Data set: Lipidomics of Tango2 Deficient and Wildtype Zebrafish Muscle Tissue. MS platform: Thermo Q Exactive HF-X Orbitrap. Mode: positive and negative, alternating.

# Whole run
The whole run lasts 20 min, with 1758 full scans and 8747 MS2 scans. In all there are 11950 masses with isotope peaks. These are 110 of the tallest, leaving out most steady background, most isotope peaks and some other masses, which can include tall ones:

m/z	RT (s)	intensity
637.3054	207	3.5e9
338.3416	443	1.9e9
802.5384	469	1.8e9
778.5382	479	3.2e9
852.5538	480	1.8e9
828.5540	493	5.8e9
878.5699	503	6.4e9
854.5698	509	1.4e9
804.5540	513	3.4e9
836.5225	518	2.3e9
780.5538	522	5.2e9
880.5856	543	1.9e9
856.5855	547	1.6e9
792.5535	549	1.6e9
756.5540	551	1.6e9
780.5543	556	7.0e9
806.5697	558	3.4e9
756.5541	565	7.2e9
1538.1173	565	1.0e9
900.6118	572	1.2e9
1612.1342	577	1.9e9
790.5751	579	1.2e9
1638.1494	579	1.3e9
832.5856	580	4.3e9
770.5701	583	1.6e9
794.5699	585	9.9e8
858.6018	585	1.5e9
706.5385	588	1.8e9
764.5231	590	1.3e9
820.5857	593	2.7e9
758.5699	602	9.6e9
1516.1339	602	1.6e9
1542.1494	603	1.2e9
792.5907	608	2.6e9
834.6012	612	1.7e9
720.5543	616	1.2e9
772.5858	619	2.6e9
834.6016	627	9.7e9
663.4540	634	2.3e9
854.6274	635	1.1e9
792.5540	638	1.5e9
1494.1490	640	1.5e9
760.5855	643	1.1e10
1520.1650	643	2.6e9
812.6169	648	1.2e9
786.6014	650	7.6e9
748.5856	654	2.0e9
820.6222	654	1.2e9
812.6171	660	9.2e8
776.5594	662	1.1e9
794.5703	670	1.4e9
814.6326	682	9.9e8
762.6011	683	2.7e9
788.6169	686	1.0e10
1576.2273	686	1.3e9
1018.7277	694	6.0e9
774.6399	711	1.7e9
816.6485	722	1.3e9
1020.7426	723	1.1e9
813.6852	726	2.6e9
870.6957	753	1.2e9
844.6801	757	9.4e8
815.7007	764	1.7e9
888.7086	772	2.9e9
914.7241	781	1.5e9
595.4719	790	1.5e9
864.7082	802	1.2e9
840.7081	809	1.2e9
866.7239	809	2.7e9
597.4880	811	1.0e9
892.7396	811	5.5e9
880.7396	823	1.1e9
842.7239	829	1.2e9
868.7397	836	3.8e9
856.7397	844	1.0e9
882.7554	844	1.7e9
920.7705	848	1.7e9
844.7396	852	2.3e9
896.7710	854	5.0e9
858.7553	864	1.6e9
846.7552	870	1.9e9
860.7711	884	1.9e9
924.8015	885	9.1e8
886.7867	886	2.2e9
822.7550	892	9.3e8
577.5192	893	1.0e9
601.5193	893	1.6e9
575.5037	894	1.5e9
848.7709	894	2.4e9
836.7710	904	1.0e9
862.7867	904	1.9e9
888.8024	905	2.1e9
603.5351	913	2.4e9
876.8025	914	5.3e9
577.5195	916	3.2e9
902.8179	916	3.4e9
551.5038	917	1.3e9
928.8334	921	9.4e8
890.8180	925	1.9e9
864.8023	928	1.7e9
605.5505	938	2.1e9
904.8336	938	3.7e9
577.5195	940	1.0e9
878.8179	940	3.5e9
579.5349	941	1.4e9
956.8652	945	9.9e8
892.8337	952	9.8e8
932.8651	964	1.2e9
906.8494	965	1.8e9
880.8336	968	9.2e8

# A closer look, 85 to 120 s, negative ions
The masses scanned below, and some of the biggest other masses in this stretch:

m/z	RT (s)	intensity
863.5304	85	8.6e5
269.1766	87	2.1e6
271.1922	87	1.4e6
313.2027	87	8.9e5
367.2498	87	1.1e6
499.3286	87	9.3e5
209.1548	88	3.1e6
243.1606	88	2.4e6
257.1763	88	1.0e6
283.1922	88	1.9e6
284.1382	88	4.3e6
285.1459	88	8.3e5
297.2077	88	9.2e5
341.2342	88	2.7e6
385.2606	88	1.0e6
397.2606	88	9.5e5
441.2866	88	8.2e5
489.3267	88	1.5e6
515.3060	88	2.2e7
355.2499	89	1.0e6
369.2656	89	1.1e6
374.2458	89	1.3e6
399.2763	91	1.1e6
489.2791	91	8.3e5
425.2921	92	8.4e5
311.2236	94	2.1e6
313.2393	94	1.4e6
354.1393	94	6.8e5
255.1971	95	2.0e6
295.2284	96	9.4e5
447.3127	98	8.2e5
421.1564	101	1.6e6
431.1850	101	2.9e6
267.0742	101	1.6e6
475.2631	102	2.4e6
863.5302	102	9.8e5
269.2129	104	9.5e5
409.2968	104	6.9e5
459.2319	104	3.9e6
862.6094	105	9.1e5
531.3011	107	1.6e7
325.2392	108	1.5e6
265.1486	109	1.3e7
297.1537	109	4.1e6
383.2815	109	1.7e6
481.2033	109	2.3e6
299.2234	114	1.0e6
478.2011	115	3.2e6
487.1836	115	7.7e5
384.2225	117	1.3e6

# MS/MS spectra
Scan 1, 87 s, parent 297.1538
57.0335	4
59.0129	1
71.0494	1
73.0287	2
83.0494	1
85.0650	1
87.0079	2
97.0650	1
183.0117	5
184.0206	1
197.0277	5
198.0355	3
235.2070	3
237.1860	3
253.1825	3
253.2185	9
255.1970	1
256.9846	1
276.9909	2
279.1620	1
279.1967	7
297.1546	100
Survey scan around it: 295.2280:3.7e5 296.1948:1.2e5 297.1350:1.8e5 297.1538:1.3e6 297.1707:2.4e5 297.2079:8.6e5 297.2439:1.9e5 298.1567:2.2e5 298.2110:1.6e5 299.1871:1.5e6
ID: Composition C16H25O3S-; not identified further. This scan alone may not settle the call. The spectrum may be mixed.

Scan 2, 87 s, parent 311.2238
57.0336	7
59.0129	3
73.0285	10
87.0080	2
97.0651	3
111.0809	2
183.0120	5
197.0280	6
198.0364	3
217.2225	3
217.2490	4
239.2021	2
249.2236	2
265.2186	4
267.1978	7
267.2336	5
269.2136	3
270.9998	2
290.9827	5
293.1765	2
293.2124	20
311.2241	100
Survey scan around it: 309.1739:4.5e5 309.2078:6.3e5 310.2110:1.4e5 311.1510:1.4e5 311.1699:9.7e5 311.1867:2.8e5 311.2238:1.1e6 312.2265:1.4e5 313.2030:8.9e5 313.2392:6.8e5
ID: Ion formula probably C18H31O4-. The spectrum may be mixed.

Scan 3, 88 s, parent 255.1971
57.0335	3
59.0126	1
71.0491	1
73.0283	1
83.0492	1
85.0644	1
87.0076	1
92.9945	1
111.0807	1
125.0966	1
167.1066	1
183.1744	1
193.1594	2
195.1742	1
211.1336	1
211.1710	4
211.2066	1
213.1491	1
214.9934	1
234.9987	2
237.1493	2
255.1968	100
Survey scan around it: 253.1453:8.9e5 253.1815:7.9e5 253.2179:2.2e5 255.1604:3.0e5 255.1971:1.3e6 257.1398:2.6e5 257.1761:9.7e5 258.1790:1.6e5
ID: Ion formula probably C15H27O3-.

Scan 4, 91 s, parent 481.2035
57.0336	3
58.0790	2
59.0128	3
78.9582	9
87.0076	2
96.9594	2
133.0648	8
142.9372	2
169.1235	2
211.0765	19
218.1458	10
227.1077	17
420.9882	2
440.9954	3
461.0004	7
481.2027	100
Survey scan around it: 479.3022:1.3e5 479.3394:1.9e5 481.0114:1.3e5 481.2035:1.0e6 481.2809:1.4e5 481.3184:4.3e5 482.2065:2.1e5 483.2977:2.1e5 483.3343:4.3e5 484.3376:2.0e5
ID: [M-H]- of C31H30O5; best candidate, uncertain: bis[4-[2-(4-hydroxyphenyl)propan-2-yl]phenyl] carbonate, CC(C)(c1ccc(O)cc1)c1ccc(OC(=O)Oc2ccc(C(C)(C)c3ccc(O)cc3)cc2)cc1.

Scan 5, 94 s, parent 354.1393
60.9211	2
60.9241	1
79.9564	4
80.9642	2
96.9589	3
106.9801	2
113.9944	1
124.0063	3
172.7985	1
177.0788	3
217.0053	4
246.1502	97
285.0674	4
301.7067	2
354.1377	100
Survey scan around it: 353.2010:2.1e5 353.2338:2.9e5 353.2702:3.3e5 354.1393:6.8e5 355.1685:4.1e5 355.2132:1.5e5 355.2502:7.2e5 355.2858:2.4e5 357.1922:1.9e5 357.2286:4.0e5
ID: Tentative formulas, best first: C17H24NO5S- 0.14.

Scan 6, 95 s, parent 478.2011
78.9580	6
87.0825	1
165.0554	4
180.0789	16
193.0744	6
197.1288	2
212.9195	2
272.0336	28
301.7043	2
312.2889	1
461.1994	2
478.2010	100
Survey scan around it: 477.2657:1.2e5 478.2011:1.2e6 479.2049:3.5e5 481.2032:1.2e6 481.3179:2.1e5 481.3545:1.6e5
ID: Ion formula probably C24H33NO7P-.
Peaks: 478.2010: C24H33NO7P- precursor | 272.0336: C10H11NO6P- | 193.0744: C10H11NO3-• | 87.0825: C5H11O-

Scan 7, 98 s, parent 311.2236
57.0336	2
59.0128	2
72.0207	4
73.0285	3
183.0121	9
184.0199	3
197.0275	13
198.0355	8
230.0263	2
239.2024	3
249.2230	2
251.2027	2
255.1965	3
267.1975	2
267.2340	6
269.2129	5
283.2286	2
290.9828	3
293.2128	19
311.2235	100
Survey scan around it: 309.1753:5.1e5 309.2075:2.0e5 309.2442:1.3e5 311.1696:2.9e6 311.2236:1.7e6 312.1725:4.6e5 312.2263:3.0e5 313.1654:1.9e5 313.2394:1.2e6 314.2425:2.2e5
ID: Ion formula probably C18H31O4-. The spectrum may be mixed.

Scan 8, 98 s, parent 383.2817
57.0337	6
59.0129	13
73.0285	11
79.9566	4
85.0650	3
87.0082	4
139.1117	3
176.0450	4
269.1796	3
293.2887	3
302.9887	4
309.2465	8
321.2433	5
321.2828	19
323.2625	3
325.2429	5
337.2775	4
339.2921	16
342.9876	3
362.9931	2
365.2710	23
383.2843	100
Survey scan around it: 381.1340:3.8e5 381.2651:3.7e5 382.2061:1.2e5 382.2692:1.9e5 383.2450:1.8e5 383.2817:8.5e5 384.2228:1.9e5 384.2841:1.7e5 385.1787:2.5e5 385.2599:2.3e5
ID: Composition C22H39O5-; not identified further. This scan alone may not settle the call.

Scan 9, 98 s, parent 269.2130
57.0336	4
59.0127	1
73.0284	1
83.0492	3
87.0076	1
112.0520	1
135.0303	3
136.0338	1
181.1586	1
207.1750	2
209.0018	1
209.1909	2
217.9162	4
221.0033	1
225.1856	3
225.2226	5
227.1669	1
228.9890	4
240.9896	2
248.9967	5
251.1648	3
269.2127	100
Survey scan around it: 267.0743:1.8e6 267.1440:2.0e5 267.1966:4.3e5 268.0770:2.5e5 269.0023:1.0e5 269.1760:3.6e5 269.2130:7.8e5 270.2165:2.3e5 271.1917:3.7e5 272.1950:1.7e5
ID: Mass differences fit C3H6 to 227.1669.

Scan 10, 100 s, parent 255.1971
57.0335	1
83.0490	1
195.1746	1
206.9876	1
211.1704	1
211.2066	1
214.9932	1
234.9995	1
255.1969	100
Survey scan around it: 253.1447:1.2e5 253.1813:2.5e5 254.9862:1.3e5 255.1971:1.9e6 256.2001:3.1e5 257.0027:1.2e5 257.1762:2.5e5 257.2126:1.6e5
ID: Ion formula probably C15H27O3-.

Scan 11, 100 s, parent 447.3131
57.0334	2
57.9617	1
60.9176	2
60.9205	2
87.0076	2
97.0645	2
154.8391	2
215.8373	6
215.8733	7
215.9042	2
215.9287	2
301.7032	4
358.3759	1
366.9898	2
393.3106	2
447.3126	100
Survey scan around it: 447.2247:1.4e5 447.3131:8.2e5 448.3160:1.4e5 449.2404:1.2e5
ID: Ion formula probably C27H43O5-. This scan alone may not settle the call.

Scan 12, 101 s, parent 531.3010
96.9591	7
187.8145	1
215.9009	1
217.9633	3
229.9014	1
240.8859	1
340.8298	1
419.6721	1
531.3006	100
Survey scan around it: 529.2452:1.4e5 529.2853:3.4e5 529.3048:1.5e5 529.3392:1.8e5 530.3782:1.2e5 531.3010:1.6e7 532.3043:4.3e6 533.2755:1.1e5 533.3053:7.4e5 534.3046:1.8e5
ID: Ion formula probably C27H47O8S-. This scan alone may not settle the call.

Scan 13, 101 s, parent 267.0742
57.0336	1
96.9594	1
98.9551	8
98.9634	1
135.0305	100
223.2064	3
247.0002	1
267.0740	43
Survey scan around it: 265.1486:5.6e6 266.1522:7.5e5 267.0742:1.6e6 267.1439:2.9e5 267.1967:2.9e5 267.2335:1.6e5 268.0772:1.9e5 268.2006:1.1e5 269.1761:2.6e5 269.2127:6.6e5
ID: [M-H]- of C10H12N4O5, probably Inosine, O=c1nc[nH]c2c1ncn2C1OC(CO)C(O)C1O. Likely class: Purine nucleosides.
Possible structures for C10H12N4O5 [M-H]- (probability): Inosine, O=c1nc[nH]c2c1ncn2C1OC(CO)C(O)C1O: 78% | Allopurinol riboside, OCC1OC(n2ncc3c(O)ncnc32)C(O)C1O: 7% | 2-(hydroxymethyl)-5-(7H-purin-6-yloxy)oxolane-3,4-diol, OCC1OC(Oc2ncnc3nc[nH]c23)C(O)C1O: 3% | none of these: 12%
Peaks: 267.0740: C10H11N4O5- precursor | 135.0305: C4H7O5-

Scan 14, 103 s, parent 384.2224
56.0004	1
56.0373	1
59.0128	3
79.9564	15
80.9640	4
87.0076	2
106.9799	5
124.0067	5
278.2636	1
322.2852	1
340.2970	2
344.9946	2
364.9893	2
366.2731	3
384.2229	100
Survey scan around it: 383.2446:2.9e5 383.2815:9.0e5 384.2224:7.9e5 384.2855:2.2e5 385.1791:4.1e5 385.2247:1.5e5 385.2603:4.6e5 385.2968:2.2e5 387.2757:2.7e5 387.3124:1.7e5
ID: Ion formula probably C20H34NO4S-.

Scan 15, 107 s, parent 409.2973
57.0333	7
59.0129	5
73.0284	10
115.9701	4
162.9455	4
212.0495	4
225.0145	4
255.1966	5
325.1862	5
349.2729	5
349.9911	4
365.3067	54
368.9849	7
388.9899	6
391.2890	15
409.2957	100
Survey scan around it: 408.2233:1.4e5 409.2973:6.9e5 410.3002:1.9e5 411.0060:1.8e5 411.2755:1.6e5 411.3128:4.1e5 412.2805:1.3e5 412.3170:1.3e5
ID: Mass differences fit H2O to 391.2890. Tentative formulas, best first: C24H41O5- 0.83. Top candidate: [M-H]- of C24H42O5.

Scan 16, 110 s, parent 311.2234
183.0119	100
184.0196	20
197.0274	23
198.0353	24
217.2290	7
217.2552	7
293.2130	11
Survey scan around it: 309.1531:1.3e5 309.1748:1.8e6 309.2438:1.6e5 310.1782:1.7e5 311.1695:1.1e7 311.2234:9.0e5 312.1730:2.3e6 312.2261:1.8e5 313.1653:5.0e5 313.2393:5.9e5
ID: Composition C18H31O4-; not identified further. The spectrum may be mixed.

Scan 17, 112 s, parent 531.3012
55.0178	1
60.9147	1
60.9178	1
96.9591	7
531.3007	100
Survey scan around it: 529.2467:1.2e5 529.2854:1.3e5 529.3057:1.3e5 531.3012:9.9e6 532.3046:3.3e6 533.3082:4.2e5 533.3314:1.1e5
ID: Ion formula probably C27H47O8S-.

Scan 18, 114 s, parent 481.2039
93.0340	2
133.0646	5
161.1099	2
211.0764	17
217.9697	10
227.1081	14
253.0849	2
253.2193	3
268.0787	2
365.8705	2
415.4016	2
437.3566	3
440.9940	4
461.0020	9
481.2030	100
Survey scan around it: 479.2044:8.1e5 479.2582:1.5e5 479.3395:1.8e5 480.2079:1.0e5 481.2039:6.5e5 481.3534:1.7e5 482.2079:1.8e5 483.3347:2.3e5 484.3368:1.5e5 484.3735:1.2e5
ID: [M-H]- of C31H30O5; best candidate, uncertain: bis[4-[2-(4-hydroxyphenyl)propan-2-yl]phenyl] carbonate, CC(C)(c1ccc(O)cc1)c1ccc(OC(=O)Oc2ccc(C(C)(C)c3ccc(O)cc3)cc2)cc1.

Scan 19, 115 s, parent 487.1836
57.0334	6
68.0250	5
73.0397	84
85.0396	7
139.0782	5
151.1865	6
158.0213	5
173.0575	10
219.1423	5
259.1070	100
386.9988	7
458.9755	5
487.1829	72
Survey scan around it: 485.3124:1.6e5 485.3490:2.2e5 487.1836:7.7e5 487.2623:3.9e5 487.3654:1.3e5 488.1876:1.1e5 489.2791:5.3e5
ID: Fragments with one fitting formula: 173.0575 C6H9N2O4-. Tentative formulas, best first: C22H25F2N8OS- 0.09.

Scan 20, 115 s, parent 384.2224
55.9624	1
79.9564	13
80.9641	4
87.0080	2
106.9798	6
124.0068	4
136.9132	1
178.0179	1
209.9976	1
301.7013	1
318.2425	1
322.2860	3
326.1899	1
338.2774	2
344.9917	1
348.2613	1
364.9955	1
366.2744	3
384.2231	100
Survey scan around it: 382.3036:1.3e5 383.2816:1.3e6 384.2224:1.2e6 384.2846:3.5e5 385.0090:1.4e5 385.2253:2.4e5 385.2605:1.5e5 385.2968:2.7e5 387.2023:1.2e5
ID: Ion formula probably C20H34NO4S-.

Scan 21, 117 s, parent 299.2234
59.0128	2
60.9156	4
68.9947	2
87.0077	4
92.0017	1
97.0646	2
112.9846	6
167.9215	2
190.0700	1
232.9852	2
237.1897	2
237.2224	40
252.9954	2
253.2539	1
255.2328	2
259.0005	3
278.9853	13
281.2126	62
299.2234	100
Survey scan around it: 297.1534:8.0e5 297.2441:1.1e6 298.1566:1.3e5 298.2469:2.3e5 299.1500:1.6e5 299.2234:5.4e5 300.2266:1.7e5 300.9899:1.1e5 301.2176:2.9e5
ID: Ion formula probably C17H31O4-. This spectrum alone may not be enough to confirm it.
Possible structures for C17H32O4 [M-H]- (probability): Heptadecanedioic acid, O=C(O)CCCCCCCCCCCCCCCC(=O)O: 31% | none of these: 69%
Peaks: 299.2234: C17H31O4- precursor | 281.2126: C17H29O3- (H2O lost)

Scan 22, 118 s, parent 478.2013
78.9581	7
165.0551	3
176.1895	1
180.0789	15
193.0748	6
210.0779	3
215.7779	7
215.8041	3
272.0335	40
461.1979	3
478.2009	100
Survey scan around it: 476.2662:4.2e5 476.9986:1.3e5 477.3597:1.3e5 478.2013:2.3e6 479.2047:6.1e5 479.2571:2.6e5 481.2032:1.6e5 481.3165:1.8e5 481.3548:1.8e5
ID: Ion formula probably C24H33NO7P-.
Peaks: 478.2009: C24H33NO7P- precursor | 272.0335: C10H11NO6P- | 210.0779: C10H12NO4- | 193.0748: C10H11NO3-•

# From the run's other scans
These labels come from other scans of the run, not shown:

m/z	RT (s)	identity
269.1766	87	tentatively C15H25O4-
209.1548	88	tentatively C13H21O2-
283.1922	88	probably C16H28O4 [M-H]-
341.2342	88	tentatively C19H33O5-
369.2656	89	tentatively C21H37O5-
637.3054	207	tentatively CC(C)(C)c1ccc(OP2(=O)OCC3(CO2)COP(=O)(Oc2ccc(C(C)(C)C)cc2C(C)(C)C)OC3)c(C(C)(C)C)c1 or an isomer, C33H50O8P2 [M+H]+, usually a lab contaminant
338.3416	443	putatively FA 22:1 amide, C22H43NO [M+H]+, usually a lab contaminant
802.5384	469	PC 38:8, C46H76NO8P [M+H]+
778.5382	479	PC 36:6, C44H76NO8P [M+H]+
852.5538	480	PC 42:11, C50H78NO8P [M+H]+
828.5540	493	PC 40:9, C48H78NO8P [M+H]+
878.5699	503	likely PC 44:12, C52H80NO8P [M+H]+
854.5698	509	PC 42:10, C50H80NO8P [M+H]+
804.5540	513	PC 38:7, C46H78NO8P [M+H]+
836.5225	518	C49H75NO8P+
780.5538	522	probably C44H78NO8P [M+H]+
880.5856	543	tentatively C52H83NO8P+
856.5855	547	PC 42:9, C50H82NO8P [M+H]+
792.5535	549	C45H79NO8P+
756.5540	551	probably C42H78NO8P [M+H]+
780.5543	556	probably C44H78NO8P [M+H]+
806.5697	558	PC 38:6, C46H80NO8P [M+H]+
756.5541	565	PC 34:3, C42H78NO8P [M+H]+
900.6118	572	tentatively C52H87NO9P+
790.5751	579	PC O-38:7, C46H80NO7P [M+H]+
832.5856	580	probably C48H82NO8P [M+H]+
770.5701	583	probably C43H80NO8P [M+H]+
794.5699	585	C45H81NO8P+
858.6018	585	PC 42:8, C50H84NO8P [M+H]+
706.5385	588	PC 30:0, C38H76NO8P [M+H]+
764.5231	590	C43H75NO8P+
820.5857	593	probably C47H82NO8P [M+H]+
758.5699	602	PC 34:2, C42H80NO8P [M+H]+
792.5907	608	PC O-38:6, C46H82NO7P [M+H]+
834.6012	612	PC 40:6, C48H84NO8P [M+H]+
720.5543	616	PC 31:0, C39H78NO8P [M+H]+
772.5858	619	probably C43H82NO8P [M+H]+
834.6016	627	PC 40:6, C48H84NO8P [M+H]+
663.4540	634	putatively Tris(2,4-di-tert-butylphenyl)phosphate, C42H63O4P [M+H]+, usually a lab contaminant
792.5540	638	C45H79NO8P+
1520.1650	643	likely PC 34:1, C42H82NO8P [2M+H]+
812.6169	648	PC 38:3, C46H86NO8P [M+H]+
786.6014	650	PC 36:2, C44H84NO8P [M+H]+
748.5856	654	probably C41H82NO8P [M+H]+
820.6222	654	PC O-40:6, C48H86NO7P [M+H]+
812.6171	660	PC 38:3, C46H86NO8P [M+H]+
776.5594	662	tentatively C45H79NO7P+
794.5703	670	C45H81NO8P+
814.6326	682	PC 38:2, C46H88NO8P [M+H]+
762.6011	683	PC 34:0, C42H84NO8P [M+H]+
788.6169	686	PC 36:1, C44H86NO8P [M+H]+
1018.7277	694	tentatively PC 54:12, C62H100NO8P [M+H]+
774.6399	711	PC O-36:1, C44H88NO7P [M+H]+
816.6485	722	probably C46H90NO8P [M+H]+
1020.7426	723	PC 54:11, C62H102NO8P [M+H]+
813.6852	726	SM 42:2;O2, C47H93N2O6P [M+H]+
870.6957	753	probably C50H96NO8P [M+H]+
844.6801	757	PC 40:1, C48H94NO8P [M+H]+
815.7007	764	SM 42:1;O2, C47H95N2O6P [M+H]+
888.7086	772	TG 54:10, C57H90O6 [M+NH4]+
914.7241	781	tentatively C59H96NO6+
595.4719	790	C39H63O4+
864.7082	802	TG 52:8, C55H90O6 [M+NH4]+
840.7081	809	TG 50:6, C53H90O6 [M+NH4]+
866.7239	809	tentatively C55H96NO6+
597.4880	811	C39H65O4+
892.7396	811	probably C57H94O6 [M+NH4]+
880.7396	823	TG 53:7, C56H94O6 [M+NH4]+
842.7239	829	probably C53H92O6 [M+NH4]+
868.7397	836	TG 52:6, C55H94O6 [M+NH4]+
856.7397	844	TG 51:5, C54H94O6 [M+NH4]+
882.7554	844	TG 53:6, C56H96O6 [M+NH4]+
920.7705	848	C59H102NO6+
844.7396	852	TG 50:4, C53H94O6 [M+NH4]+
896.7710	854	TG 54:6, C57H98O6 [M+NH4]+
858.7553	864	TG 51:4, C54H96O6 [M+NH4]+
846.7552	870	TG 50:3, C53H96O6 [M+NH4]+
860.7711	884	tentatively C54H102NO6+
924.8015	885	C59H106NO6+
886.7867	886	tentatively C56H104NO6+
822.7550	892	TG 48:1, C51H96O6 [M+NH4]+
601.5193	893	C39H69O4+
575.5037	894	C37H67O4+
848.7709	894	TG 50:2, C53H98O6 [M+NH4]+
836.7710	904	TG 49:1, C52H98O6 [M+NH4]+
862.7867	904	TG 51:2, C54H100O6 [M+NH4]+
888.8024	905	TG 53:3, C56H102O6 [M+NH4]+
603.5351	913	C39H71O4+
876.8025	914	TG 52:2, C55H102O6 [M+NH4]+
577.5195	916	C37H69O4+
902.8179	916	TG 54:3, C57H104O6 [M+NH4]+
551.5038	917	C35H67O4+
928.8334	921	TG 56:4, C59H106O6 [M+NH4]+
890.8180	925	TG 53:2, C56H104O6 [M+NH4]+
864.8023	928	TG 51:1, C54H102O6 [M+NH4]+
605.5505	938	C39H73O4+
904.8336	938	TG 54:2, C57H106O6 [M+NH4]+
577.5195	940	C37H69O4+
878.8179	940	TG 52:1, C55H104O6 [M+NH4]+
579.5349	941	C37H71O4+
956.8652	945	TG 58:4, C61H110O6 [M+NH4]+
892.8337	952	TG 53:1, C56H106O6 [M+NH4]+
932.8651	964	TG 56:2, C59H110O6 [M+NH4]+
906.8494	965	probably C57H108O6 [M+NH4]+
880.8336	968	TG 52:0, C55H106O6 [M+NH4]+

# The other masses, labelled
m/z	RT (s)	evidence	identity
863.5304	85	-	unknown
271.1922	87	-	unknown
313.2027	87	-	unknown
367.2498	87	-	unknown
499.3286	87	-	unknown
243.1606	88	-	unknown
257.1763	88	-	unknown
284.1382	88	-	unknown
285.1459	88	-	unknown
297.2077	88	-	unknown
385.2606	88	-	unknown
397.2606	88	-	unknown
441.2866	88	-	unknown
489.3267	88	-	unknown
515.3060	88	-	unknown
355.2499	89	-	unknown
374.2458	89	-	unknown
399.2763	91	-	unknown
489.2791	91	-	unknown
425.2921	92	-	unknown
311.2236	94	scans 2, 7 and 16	tentatively C18H31O4- (the spectrum may be mixed)
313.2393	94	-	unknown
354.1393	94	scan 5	unknown
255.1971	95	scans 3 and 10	tentatively C15H27O3-
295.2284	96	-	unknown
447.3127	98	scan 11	tentatively C27H43O5-
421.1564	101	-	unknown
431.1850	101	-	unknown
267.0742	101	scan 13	likely Inosine, C10H12N4O5 [M-H]-
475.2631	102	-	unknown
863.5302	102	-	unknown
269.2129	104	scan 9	unknown
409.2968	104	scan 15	unknown
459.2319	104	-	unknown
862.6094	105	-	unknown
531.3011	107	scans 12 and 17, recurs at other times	tentatively C27H47O8S- (perhaps background, or a peak's tail)
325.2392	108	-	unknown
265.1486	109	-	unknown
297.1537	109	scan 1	probably C16H25O3S- (the spectrum may be mixed)
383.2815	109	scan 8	probably C22H39O5-
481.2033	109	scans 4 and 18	tentatively bis[4-[2-(4-hydroxyphenyl)propan-2-yl]phenyl] carbonate, C31H30O5 [M-H]-, usually a lab contaminant
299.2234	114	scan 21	tentatively C17H31O4-
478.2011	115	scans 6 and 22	tentatively C24H33NO7P-
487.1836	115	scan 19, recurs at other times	unknown (perhaps background, or a peak's tail)
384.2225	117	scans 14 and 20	tentatively C20H34NO4S-
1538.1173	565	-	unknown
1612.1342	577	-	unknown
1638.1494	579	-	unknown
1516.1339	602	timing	probably [2M+H]+ of the molecule that gives 758.5699 (PC 34:2)
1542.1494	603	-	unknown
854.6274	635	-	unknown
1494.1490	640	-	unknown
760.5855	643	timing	probably [M+H]+ of the molecule that gives 1520.1650 (likely PC 34:1)
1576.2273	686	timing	probably [2M+H]+ of the molecule that gives 788.6169 (PC 36:1)
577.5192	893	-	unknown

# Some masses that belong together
- At 602 s, 2 masses probably come from one molecule, PC 34:2 (C42H80NO8P): 758.5699 [M+H]+ and 1516.1339 [2M+H]+.
- At 643 s, 2 masses probably come from one molecule, likely PC 34:1 (C42H82NO8P): 1520.1650 [2M+H]+ and 760.5855 [M+H]+.
- At 686 s, 2 masses probably come from one molecule, PC 36:1 (C44H86NO8P): 788.6169 [M+H]+ and 1576.2273 [2M+H]+.